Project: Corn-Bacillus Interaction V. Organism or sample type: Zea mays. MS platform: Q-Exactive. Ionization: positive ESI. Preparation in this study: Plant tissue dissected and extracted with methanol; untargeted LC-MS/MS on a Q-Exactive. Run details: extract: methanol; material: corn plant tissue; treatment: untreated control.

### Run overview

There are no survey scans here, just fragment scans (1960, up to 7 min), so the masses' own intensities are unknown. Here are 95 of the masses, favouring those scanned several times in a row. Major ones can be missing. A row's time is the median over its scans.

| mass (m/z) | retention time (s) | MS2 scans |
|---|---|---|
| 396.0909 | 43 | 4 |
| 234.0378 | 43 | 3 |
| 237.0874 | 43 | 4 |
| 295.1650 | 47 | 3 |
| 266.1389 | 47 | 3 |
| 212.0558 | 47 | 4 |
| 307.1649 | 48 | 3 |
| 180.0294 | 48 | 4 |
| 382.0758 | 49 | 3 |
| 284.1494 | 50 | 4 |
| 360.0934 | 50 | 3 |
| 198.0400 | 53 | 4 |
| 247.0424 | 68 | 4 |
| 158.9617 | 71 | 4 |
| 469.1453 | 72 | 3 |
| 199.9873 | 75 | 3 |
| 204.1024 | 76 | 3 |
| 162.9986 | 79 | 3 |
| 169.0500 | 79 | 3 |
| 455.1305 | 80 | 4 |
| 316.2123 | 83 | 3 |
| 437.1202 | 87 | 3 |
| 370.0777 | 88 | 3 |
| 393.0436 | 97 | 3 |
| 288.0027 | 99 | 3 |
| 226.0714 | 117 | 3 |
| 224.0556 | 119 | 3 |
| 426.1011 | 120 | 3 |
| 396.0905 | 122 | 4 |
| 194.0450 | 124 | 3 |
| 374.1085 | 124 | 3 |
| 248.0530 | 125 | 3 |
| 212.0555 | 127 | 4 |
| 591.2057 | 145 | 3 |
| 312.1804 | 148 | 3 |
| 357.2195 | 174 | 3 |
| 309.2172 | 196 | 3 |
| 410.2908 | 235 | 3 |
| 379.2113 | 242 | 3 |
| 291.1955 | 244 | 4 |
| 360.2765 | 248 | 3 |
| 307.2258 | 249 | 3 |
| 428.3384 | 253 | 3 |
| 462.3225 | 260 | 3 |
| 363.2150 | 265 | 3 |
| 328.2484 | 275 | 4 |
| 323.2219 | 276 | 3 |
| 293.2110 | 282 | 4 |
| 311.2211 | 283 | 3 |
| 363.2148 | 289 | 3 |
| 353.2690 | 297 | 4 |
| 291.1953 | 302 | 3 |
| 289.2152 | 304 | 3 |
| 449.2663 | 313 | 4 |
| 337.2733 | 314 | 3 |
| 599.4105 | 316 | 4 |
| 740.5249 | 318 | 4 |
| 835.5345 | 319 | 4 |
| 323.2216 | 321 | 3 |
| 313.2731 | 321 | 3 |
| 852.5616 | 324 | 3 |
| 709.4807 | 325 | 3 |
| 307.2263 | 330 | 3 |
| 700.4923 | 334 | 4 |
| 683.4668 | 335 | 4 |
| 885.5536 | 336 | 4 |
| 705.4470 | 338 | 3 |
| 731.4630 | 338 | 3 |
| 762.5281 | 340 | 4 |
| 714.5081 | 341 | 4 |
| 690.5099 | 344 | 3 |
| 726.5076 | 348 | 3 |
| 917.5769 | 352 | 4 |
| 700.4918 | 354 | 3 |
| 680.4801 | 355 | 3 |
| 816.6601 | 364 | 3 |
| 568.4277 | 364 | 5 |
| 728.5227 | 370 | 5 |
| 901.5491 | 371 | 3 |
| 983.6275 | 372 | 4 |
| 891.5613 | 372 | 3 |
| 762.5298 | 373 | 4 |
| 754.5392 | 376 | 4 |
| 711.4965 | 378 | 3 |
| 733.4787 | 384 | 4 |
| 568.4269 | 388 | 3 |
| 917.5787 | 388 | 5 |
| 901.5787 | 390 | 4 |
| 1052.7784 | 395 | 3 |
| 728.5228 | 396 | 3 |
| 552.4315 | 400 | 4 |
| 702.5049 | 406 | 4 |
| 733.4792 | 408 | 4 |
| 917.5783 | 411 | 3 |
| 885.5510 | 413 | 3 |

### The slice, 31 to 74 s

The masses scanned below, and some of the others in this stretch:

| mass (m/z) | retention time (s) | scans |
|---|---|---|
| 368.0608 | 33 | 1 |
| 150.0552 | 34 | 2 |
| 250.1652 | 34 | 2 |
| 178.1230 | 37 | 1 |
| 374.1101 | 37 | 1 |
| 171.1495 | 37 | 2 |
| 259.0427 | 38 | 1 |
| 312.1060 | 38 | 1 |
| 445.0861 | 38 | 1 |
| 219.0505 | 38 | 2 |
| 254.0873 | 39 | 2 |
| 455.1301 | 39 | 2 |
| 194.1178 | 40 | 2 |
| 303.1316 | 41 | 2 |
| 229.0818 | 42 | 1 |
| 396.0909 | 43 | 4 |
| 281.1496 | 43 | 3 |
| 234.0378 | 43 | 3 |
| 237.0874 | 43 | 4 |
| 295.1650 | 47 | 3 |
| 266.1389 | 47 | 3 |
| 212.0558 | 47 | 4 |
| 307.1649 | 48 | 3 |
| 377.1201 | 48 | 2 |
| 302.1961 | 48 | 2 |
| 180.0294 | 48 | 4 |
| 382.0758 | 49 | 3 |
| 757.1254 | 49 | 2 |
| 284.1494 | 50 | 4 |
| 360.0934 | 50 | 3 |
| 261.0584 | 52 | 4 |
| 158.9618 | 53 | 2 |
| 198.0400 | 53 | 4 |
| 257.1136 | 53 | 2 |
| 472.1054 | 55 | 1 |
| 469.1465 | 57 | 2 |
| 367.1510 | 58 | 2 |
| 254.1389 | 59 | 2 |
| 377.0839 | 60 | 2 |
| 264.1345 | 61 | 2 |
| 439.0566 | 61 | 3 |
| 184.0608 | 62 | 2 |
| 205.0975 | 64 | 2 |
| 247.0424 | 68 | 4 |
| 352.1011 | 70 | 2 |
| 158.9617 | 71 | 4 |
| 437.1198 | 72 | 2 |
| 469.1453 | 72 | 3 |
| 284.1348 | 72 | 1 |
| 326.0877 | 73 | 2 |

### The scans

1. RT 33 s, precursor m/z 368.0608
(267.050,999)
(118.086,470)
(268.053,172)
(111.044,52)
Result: By mass alone: 118.086 C5H12NO2+, 111.044 C6H7O2+. Candidate ion formulas, none certain: C16H13ClF2N3O3+ 0.09. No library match.

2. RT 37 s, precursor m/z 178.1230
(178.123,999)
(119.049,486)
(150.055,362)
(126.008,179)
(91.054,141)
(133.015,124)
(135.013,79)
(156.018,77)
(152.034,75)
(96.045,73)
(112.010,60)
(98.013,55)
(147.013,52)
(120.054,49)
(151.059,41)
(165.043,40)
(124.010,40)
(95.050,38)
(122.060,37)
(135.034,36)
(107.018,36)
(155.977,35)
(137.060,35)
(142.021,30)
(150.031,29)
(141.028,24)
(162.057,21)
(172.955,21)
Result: Ion C11H16NO+, likely [M+H]+ of C11H15NO; structure open.

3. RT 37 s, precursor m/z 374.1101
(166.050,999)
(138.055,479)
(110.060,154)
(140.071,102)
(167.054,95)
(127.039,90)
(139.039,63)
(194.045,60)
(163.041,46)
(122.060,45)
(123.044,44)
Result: Likely DIMBOA + O-Hex, COc1ccc2c(c1)OC(OC1OC(CO)C(O)C(O)C1O)C(=O)N2O or a close isomer (C15H19NO10, [M+H]+). Confidence 0.71.
Fragment ions: 110.060 C6H8NO+ | 122.060 C7H8NO+ | 123.044 C7H7O2+ | 127.039 C6H7O3+ | 138.055 C7H8NO2+ | 139.039 C7H7O3+ | 140.071 C7H10NO2+ | 166.050 C8H8NO3+ | 194.045 C9H8NO4+

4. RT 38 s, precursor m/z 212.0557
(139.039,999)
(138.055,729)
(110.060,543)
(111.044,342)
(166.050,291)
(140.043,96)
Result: [M+H]+ of C9H9NO5, probably DIMBOA, COc1ccc2c(c1)OC(O)C(=O)N2O. Confidence 0.74.
Fragment ions: 110.060 C6H8NO+ | 111.044 C6H7O2+ | 138.055 C7H8NO2+ loss of C2H2O3 | 139.039 C7H7O3+ loss of C2H3NO2 | 166.050 C8H8NO3+ loss of CH2O2
Possible structures for C9H9NO5 [M+H]+ (probability): 0.74 DIMBOA, COc1ccc2c(c1)OC(O)C(=O)N2O | 0.03 2,5-dihydroxy-7-methoxy-4H-1,4-benzoxazin-3-one, COc1cc(O)c2c(c1)OC(O)C(=O)N2 | 0.23 none of these

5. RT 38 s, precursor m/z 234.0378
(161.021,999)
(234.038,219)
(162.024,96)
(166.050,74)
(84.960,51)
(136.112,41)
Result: Appears at about the same time as scan 4, and the two masses fit one molecule, C9H9NO5, as [M+H]+ there and [M+Na]+ here. [M+Na]+ of C9H9NO5; best candidate, uncertain: DIMBOA, COc1ccc2c(c1)OC(O)C(=O)N2O. Another ion of the same compound would help confirm this. Confidence 0.70.
Fragment ions: 161.021 C7H6NaO3+ loss of C2H3NO2 | 166.050 C8H8NO3+ loss of CHNaO2 | 234.038 precursor

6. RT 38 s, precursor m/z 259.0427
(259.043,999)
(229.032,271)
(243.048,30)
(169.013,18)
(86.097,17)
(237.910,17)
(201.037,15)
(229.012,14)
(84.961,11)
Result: Ion C8H12NaO8+, likely [M+Na]+ of C8H12O8; structure open. A better scan would help confirm this. Confidence 0.74.
Fragment ions: 169.013 C7H5O5+ | 201.037 C6H10NaO6+ loss of C2H2O2 | 229.032 C7H10NaO7+ loss of CH2O | 259.043 precursor
Possible structures for C8H12O8 [M+Na]+ (probability): 0.24 6-acetyloxy-glucuronic acid, CC(=O)OC1OC(C(=O)O)C(O)C(O)C1O | 0.76 none of these

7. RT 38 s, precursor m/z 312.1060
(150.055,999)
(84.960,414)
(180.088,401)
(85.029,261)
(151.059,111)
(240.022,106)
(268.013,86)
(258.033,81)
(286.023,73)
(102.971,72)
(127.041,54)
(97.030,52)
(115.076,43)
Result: Ion formula probably C14H18NO7+. Confidence 0.72.
Fragment ions: 85.029 C4H5O2+ | 115.076 C6H11O2+ | 150.055 C8H8NO2+

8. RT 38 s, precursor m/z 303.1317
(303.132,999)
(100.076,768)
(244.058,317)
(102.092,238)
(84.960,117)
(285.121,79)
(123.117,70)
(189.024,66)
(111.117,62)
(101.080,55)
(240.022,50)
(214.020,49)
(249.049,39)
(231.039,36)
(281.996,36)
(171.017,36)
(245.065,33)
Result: Ion formula probably C14H20N2NaO4+. Another ion of the same compound would help confirm this. Confidence 0.88.
Fragment ions: 100.076 C5H10NO+ | 102.092 C5H12NO+ | 111.117 C8H15+ | 123.117 C9H15+ | 171.017 C7H4N2NaO2+ | 244.058 C11H11NNaO4+ loss of C3H9N | 285.121 C14H18N2NaO3+ loss of H2O | 303.132 precursor

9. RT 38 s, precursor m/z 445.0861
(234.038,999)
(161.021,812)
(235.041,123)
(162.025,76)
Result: Ion formula probably C18H18N2NaO10+. Confidence 0.89.
Fragment ions: 161.021 C7H6NaO3+ | 234.038 C9H9NNaO5+

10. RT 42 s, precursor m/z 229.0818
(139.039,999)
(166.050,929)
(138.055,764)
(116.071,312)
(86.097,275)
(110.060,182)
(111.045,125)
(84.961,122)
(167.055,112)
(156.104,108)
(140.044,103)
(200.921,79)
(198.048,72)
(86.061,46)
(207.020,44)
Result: Ion C9H13N2O5+, likely [M+NH4]+ of C9H9NO5; structure open. Confidence 0.80.
Fragment ions: 86.061 C4H8NO+ | 110.060 C6H8NO+ | 116.071 C5H10NO2+ | 138.055 C7H8NO2+ loss of C2H5NO3 | 139.039 C7H7O3+ loss of C2H6N2O2 | 166.050 C8H8NO3+ loss of CH5NO2

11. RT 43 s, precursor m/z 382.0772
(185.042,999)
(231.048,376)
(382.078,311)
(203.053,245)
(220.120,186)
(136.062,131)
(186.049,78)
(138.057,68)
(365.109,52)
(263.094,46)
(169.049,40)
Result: Ion formula probably C14H17NNaO10+. Another ion of the same compound would help confirm this. Confidence 0.72.
Fragment ions: 185.042 C6H10NaO5+ | 203.053 C6H12NaO6+ | 231.048 C7H12NaO7+ | 382.078 precursor

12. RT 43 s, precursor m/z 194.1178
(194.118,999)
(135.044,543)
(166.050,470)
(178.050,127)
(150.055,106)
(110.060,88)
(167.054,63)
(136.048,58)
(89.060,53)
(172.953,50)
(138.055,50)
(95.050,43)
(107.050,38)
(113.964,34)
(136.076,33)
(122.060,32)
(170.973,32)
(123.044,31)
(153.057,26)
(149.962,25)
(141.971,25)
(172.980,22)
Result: Ion formula probably C11H16NO2+. Confidence 0.79.
Fragment ions: 110.060 C6H8NO+ loss of C5H8O | 122.060 C7H8NO+ loss of C4H8O | 123.044 C7H7O2+ loss of C4H9N | 135.044 C8H7O2+ loss of C3H9N | 136.076 C8H10NO+ loss of C3H6O | 138.055 C7H8NO2+ loss of C4H8 | 150.055 C8H8NO2+ loss of C3H8 | 194.118 precursor

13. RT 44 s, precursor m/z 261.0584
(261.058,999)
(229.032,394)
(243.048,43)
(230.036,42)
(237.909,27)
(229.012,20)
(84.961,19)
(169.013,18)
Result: Ion formula probably C8H14NaO8+. Confidence 0.64.
Fragment ions: 169.013 C7H5O5+ | 229.032 C7H10NaO7+ loss of CH4O | 243.048 C8H12NaO7+ loss of H2O | 261.058 precursor
Possible structures for C8H14O8 [M+Na]+ (probability): 0.34 COC1(C(=O)O)OC(CO)C(O)C(O)C1O | 0.03 COC1OC(C(O)C(=O)O)C(O)C(O)C1O (in silico) | 0.63 none of these

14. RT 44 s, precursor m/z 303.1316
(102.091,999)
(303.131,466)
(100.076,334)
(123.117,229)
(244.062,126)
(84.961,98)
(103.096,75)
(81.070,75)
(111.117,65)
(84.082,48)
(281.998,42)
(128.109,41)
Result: Ion formula probably C14H20N2NaO4+. Another ion of the same compound would help confirm this. Confidence 0.88.
Fragment ions: 81.070 C6H9+ | 84.082 C5H10N+ | 100.076 C5H10NO+ | 102.091 C5H12NO+ | 111.117 C8H15+ | 123.117 C9H15+ | 303.131 precursor

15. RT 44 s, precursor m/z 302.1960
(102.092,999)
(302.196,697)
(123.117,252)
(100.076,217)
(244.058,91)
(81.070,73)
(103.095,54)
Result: [M+H]+ of C15H27NO5; best candidate, uncertain: CC1(C)CC(OC(=O)CCC(=O)O)CC(C)(C)N1CCO. Confidence 0.64.
Fragment ions: 81.070 C6H9+ | 100.076 C5H10NO+ | 102.092 C5H12NO+ | 123.117 C9H15+ | 302.196 precursor
Possible structures for C15H27NO5 [M+H]+ (probability): 0.64 CC1(C)CC(OC(=O)CCC(=O)O)CC(C)(C)N1CCO | 0.05 CC1(C)CC(O)CC(C)(C)N1CCOC(=O)CCC(=O)O | 0.04 CCON1C(C)(C)CC(OC(=O)CCC(=O)O)CC1(C)C | 0.03 CC(O)N1C(C)(C)CC(OC(=O)CCC(=O)O)CC1(C)C | 0.24 none of these

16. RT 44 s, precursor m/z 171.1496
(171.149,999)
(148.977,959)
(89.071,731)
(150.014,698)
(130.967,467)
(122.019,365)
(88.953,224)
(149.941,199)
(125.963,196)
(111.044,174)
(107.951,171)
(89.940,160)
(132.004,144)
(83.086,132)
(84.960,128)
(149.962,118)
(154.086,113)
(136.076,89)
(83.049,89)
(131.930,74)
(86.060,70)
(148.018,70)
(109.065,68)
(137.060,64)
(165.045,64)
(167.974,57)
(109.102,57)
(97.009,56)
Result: Ion formula probably C9H19N2O+. This spectrum alone may not be enough to confirm it. Much of the strong signal is not assigned to this ion.

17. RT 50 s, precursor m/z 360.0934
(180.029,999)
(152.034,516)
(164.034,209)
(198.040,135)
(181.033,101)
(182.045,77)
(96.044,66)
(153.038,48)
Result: [M+H]+ of C14H17NO10; a weak lead is TRIBOA-glucoside, O=C1C(OC2OC(CO)C(O)C(O)C2O)Oc2cc(O)ccc2N1O or something close to it. Confidence 0.54.
Fragment ions: 96.044 C5H6NO+ | 152.034 C7H6NO3+ | 164.034 C8H6NO3+ | 180.029 C8H6NO4+ | 182.045 C8H8NO4+ | 198.040 C8H8NO5+

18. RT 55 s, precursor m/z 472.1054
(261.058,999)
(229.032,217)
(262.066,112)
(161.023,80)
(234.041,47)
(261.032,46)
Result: Candidate ion formulas, none certain: C15H26N3O10S2+ 0.15. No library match.

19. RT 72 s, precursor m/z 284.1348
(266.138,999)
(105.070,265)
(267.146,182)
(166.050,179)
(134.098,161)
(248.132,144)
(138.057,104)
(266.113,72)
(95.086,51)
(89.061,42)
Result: Formula: undetermined. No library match.

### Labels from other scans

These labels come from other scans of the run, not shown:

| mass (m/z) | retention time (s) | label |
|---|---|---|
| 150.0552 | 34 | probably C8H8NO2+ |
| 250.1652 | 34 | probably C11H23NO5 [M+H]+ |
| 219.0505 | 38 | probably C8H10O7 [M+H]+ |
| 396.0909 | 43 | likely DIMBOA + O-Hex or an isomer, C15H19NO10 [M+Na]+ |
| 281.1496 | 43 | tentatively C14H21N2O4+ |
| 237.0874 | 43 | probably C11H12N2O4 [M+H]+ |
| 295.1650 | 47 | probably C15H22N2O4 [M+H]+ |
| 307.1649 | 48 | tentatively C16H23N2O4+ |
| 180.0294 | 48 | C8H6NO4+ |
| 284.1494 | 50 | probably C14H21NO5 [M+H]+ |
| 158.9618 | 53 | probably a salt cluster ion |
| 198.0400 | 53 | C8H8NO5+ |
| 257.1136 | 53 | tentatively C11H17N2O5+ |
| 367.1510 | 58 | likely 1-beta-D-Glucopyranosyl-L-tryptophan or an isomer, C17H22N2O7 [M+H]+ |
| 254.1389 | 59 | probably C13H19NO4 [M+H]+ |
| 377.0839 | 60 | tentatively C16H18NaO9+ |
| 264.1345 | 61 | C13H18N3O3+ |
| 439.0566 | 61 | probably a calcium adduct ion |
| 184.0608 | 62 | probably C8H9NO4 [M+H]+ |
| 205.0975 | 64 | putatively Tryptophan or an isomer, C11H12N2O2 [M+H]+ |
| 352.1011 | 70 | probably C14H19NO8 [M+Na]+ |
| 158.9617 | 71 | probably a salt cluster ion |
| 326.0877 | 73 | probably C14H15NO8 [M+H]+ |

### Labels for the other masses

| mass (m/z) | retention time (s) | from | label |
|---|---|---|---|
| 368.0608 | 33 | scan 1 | unassigned |
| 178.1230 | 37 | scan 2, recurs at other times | probably C11H15NO [M+H]+ (perhaps background, or a peak's tail) |
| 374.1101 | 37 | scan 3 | likely DIMBOA + O-Hex or an isomer, C15H19NO10 [M+H]+ |
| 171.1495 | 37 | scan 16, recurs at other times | tentatively C9H19N2O+ (the spectrum may be mixed) (perhaps background, or a peak's tail) |
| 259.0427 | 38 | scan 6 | probably C8H12O8 [M+Na]+ |
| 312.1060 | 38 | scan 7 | tentatively C14H18NO7+ |
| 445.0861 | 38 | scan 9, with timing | probably [2M+Na]+ of the molecule that gives 229.0818 (C9H9NO5) |
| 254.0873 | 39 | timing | probably [M+NH4]+ of the molecule that gives 259.0427 (C8H12O8) |
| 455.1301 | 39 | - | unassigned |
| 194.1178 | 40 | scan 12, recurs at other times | tentatively C11H16NO2+ (perhaps background, or a peak's tail) |
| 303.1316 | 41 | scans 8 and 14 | tentatively C14H20N2NaO4+ |
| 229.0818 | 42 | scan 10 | probably C9H9NO5 [M+NH4]+ |
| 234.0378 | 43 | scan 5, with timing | probably [M+Na]+ of the molecule that gives 212.0558 (likely DIMBOA) |
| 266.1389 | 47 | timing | probably [M+H-H2O]+ of the molecule that gives 284.1494 (C14H21NO5) |
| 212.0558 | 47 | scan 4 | likely DIMBOA, C9H9NO5 [M+H]+ |
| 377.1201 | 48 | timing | probably [M+NH4]+ of the molecule that gives 360.0934 (tentatively TRIBOA-glucoside or an isomer) |
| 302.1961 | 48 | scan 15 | tentatively CC1(C)CC(OC(=O)CCC(=O)O)CC(C)(C)N1CCO, C15H27NO5 [M+H]+, usually a lab contaminant |
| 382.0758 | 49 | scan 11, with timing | probably [M+Na]+ of the molecule that gives 360.0934 (tentatively TRIBOA-glucoside or an isomer) |
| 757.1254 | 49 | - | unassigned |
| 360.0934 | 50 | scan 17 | tentatively TRIBOA-glucoside or an isomer, C14H17NO10 [M+H]+ |
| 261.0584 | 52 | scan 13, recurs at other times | tentatively C8H14NaO8+ (perhaps background, or a peak's tail) |
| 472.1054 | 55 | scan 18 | unassigned |
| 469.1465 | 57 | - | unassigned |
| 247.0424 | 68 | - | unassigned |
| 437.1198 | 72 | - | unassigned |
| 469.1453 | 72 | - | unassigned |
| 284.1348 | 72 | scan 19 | unassigned |

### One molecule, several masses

- At 38 s, 2 masses probably come from one molecule, C8H12O8: 259.0427 [M+Na]+ and 254.0873 [M+NH4]+.
- At 42 s, 2 masses probably come from one molecule, C9H9NO5: 229.0818 [M+NH4]+ and 445.0861 [2M+Na]+.
- At 47 s, 2 masses probably come from one molecule, likely DIMBOA (C9H9NO5): 212.0558 [M+H]+ and 234.0378 [M+Na]+.
- At 50 s, 2 masses probably come from one molecule, C14H21NO5: 284.1494 [M+H]+ and 266.1389 [M+H-H2O]+.
- At 50 s, 3 masses probably come from one molecule, tentatively TRIBOA-glucoside or an isomer (C14H17NO10): 360.0934 [M+H]+, 382.0758 [M+Na]+ and 377.1201 [M+NH4]+.